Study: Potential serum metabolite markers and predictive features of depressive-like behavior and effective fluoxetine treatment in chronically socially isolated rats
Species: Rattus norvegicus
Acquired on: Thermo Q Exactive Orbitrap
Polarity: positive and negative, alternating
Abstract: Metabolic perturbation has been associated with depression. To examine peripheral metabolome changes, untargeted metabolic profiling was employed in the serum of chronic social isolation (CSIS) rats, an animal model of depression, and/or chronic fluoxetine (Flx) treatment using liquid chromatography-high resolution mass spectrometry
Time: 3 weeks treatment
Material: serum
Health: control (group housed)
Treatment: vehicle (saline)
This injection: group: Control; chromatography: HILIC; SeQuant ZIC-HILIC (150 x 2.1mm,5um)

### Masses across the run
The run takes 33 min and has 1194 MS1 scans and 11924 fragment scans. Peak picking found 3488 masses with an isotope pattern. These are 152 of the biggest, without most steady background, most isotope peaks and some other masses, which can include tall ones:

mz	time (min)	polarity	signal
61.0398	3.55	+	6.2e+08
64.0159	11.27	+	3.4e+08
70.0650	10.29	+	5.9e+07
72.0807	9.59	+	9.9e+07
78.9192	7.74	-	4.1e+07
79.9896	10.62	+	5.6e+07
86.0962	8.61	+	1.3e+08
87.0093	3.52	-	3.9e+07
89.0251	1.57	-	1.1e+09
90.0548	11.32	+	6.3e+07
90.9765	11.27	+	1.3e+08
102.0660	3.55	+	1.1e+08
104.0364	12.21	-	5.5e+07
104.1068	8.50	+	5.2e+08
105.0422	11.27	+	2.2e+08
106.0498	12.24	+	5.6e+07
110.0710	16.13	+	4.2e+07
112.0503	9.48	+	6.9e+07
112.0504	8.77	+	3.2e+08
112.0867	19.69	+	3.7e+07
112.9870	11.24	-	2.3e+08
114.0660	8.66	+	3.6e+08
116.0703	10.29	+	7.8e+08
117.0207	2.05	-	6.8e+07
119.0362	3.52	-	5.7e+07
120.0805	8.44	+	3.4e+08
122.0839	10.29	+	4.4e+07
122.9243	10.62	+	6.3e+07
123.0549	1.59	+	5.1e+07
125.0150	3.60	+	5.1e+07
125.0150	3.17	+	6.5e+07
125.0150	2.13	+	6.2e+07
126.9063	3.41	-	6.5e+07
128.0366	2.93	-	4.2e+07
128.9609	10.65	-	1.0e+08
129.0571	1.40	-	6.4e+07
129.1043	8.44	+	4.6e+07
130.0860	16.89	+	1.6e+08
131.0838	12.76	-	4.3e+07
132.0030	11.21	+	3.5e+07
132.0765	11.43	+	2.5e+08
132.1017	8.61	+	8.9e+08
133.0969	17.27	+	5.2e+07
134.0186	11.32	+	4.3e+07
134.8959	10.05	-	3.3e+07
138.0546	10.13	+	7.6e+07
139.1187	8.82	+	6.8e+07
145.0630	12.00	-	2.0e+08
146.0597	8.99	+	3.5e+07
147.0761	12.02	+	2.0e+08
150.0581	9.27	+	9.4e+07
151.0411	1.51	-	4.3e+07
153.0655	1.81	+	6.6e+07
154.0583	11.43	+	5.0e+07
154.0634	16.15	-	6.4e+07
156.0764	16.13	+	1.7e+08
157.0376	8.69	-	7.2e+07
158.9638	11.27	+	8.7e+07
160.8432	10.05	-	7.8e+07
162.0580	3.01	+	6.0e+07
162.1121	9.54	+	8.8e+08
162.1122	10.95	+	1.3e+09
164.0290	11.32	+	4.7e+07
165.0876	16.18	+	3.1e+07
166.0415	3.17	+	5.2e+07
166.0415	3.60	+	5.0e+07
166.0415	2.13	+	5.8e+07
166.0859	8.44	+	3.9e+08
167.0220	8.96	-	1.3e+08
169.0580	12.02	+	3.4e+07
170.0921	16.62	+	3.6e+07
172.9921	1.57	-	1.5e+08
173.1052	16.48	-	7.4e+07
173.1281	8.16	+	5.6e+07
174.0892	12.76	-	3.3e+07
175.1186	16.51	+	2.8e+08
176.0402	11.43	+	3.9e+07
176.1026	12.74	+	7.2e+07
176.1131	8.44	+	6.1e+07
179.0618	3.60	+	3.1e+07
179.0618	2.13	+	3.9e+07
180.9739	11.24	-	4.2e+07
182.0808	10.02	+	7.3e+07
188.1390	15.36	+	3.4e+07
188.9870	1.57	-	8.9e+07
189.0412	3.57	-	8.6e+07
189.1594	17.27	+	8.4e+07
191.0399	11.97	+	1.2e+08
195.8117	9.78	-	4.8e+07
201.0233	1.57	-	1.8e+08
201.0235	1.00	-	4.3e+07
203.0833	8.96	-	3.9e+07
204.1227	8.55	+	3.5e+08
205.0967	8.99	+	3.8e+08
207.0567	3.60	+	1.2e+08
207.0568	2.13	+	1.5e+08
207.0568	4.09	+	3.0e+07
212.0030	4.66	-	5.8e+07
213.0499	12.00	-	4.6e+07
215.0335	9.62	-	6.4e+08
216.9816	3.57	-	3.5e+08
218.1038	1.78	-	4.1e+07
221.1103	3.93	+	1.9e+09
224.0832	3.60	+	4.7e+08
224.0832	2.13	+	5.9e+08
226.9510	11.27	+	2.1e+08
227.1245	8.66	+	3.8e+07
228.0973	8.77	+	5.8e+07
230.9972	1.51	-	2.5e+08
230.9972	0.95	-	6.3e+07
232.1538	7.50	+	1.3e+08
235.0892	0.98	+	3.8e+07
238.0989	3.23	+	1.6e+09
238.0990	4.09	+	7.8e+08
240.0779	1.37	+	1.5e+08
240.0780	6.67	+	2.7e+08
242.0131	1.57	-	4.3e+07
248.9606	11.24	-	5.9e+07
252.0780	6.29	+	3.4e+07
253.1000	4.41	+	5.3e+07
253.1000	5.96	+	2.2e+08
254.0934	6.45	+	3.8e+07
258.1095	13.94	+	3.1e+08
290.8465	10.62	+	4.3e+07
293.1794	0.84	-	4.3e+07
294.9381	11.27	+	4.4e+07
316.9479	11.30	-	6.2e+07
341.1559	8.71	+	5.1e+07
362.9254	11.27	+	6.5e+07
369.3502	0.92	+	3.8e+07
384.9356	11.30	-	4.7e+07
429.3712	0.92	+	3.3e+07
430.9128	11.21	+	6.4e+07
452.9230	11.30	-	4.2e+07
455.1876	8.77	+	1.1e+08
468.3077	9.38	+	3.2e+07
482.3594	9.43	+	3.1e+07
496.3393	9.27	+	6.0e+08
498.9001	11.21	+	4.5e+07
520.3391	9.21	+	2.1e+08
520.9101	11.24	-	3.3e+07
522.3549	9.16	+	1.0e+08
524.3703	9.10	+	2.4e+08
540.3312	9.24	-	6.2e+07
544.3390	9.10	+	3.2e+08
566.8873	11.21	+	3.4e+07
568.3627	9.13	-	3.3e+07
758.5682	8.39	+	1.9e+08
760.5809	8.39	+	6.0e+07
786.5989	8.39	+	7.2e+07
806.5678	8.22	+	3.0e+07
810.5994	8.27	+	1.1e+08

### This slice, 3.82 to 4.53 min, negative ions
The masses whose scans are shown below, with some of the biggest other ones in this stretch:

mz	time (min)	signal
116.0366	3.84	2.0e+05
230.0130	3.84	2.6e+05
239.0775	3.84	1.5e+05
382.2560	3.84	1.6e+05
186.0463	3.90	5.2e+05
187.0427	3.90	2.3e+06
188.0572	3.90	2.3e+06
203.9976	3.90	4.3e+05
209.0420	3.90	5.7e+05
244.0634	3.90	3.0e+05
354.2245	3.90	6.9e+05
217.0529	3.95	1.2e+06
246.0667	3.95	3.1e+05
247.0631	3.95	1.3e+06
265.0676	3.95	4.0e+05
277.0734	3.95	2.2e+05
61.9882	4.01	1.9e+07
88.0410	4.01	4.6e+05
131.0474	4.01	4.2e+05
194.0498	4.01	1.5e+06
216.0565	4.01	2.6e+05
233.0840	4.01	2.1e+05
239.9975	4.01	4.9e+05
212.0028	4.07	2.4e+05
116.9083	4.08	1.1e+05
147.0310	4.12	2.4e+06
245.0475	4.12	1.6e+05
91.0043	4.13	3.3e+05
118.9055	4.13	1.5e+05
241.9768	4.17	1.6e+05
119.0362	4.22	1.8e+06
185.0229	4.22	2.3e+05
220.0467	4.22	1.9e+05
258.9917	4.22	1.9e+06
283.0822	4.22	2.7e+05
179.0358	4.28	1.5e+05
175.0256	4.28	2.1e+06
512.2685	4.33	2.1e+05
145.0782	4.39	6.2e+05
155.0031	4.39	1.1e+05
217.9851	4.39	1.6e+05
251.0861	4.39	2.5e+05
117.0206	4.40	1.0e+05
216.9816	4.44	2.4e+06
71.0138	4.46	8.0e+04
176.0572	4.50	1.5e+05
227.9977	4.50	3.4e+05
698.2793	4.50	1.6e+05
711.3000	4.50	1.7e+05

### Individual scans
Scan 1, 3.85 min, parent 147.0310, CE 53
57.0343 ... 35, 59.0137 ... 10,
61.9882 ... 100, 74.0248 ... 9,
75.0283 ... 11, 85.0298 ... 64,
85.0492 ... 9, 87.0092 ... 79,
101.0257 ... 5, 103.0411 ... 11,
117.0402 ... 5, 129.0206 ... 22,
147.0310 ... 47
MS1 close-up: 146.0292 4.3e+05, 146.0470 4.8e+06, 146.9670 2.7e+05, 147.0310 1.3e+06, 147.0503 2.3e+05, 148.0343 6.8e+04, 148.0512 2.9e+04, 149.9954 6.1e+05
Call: Precursor loses H2O to 129.0206, CO2 to 103.0411. Tentative composition C5H7O5-.

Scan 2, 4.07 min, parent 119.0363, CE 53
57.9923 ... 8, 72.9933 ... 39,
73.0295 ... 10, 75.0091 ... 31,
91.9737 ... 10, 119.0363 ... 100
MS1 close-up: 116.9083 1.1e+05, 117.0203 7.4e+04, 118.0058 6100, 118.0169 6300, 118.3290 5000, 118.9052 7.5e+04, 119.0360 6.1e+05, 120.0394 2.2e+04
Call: Formula: undetermined. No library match.

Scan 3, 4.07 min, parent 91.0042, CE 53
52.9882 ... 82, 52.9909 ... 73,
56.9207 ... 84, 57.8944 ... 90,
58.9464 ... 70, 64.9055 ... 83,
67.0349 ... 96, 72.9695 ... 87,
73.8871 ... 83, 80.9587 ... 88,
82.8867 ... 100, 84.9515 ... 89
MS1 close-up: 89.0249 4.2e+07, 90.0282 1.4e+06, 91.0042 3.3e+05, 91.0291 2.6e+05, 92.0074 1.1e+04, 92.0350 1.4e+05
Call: Likely inorganic or metal-containing ion.

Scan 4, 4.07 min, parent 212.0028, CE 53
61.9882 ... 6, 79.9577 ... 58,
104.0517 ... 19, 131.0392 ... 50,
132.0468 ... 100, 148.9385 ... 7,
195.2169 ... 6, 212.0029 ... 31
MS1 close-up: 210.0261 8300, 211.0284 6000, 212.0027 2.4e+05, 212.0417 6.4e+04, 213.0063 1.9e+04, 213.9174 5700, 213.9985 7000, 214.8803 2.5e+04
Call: Precursor loses SO3 to 132.0468. Tentative composition C8H6NO4S-. This scan alone may not settle the call.

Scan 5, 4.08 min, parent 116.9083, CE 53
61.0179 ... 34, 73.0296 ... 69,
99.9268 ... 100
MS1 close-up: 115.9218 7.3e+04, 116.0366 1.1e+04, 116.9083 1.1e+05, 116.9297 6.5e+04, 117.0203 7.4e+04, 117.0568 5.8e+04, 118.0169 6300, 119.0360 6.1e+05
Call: Likely inorganic or metal-containing ion. This scan alone may not settle the call. The spectrum may be mixed.

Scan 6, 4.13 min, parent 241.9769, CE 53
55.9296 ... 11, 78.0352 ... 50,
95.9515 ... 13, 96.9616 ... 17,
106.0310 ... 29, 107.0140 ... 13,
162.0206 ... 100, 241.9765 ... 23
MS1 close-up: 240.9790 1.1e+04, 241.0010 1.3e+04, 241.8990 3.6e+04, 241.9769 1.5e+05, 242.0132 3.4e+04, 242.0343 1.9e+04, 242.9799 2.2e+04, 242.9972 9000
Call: Precursor loses SO3 to 162.0206. Fragments: 106.0310 C6H4NO-, 78.0352 C5H4N-. Tentative composition C8H4NO6S-.

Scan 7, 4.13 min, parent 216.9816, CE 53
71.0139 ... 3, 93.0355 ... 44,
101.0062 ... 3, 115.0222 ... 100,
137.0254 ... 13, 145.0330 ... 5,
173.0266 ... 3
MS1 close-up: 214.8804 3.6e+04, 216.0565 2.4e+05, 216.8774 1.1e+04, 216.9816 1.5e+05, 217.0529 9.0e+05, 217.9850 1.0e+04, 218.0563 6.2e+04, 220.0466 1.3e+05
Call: Assigned product ions: 137.0254 C7H5O3-, 93.0355 C6H5O-. Tentative composition C7H5O6S-. The spectrum may be mixed.

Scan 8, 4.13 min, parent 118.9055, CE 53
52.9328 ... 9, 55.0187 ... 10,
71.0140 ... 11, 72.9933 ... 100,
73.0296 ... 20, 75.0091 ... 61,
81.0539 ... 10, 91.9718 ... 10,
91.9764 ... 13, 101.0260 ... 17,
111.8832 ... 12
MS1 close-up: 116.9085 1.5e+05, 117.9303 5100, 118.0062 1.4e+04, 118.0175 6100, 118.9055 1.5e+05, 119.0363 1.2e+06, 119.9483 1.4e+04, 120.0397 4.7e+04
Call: Formula: undetermined. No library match. The spectrum may be mixed.

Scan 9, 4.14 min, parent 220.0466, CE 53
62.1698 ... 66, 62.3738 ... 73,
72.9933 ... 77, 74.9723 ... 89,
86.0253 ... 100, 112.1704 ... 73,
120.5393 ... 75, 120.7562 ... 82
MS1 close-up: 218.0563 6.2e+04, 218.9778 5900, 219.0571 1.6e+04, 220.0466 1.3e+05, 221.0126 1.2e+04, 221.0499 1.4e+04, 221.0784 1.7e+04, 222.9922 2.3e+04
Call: Tentative composition C7H10NO7-. This scan alone may not settle the call. Some main peaks are unassigned, so the spectrum may be mixed.

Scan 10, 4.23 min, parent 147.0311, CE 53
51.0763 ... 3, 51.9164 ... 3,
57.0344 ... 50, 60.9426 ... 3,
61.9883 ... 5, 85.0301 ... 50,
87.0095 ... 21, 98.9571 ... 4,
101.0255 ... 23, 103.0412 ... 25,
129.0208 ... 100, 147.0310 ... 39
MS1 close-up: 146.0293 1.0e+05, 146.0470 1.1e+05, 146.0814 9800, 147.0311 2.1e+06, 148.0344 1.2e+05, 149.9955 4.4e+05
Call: Precursor loses H2O to 129.0208, CO2 to 103.0412, CH2O2 to 101.0255, C2H4O2 to 87.0095. Formula: undetermined. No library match.

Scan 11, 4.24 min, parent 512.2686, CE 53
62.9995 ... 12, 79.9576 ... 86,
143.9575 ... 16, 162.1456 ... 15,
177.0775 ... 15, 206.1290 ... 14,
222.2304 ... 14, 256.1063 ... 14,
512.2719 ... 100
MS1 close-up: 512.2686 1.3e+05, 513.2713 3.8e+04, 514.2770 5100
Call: Tentative composition C26H42NO7S-. This scan alone may not settle the call.

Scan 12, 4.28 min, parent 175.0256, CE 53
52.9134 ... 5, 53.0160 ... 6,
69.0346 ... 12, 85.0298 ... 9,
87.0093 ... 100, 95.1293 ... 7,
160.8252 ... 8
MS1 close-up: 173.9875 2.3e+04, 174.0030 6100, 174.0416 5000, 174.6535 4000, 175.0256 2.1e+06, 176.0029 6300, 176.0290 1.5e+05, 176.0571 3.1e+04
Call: Possibly a dimer of the ion at 87.0093. Formula: undetermined. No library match.

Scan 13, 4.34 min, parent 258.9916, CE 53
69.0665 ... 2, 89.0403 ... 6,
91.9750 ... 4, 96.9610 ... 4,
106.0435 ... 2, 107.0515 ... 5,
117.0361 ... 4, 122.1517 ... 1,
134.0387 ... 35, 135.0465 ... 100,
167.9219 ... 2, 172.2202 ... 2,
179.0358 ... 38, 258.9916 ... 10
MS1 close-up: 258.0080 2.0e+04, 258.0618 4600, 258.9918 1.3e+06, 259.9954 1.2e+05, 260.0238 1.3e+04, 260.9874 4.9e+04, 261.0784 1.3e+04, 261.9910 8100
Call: Precursor loses SO3 to 179.0358. Tentative composition C9H7O7S-. The call may need more than this one scan.
Possible structures for C9H8O7S [M-H]- (probability):
- 7% caffeic acid 3-sulfate, O=C(O)C=Cc1ccc(O)c(OS(=O)(=O)O)c1
- 6% Caffeic acid 4-O-sulfate, O=C(O)C=Cc1ccc(OS(=O)(=O)O)c(O)c1
- 87% something else

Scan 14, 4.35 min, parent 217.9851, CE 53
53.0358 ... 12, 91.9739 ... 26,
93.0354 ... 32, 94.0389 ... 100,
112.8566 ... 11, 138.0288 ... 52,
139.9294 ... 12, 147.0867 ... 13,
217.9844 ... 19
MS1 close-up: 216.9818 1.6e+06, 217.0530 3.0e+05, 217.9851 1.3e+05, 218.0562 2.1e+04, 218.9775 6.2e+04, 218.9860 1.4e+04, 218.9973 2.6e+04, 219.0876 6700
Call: Precursor loses SO3 to 138.0288. Tentative composition C7H5O6S-. The selected precursor is its M+1 isotope peak.

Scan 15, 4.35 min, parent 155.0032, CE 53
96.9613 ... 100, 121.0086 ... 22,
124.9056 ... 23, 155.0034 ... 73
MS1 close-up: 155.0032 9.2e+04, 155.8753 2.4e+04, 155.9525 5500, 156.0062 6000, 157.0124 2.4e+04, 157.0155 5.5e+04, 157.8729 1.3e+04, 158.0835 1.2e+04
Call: Likely inorganic or metal-containing ion. This scan alone may not settle the call.

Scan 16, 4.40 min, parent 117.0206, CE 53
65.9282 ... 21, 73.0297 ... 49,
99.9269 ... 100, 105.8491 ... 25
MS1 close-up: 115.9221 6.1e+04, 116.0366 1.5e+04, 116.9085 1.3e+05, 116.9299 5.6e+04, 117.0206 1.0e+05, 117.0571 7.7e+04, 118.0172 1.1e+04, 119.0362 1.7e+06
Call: Likely inorganic or metal-containing ion. The spectrum may be mixed.

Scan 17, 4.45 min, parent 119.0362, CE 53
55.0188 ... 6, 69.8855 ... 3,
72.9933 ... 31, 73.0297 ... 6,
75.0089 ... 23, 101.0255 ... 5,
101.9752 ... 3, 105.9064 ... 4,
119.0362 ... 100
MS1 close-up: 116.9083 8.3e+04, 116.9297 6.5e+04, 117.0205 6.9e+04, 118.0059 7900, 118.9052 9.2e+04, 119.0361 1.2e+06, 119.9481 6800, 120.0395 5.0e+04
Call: Precursor loses H2O to 101.0255. Formula: undetermined. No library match.

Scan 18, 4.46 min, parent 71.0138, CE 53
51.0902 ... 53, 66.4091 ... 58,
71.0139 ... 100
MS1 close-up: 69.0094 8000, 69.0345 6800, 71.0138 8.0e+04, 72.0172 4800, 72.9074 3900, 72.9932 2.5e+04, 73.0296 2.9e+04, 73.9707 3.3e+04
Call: Tentative composition C3H3O2-. Possibly formed in the source. Some main peaks are unassigned, so the spectrum may be mixed.

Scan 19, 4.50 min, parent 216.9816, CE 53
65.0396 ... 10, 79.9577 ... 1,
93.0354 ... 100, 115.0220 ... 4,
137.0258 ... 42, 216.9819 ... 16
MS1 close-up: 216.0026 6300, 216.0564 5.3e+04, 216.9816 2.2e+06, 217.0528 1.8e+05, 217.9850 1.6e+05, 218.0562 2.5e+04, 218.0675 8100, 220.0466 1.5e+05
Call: Precursor loses SO3 to 137.0258. Tentative composition C7H5O6S-. Likely class: Organic sulfuric acids and derivatives.
Possible structures for C7H6O6S [M-H]- (probability):
- 11% 4-Hydroxybenzoic acid sulfate, O=C(O)c1ccc(OS(=O)(=O)O)cc1
- 10% 3-Hydroxybenzoic acid sulfate, O=C(O)c1cccc(OS(=O)(=O)O)c1
- 79% something else

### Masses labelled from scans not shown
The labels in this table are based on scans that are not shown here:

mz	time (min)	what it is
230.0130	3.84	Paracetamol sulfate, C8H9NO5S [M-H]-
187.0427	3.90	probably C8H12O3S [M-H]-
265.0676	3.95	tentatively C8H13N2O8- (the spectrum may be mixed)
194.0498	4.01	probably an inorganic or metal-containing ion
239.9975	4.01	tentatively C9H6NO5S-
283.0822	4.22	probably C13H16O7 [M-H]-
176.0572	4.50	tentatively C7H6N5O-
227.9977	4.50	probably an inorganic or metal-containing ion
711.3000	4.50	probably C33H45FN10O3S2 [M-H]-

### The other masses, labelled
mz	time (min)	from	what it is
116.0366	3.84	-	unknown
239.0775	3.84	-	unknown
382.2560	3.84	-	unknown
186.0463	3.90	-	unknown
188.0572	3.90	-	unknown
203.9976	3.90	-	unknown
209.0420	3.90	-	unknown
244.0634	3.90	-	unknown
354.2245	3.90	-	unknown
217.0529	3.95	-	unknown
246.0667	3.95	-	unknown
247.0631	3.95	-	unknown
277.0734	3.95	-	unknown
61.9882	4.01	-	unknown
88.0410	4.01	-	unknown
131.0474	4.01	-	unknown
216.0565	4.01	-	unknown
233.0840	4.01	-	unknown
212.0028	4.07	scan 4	tentatively C8H6NO4S-
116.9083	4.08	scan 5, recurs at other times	probably an inorganic or metal-containing ion (perhaps background, or a peak's tail)
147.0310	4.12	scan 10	unknown
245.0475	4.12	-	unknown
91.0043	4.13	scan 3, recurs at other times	probably an inorganic or metal-containing ion (perhaps background, or a peak's tail)
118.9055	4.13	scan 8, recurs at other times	unknown (perhaps background, or a peak's tail)
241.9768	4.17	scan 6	tentatively C8H4NO6S-
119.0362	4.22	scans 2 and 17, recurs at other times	unknown (perhaps background, or a peak's tail)
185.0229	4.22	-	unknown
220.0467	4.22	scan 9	tentatively C7H10NO7- (the spectrum may be mixed)
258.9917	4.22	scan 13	tentatively C9H7O7S-
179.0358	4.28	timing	probably an in-source fragment of the molecule that gives 258.9917 (tentatively C9H7O7S-)
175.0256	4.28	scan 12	unknown
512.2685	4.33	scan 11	tentatively C26H42NO7S-
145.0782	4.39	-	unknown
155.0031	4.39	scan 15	probably an inorganic or metal-containing ion
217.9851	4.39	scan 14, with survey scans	probably an isotope peak of 216.9816
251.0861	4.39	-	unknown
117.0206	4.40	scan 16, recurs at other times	probably an inorganic or metal-containing ion (perhaps background, or a peak's tail)
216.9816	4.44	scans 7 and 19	tentatively C7H5O6S- (the spectrum may be mixed)
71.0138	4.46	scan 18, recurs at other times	tentatively C3H3O2- (the spectrum may be mixed) (perhaps background, or a peak's tail)
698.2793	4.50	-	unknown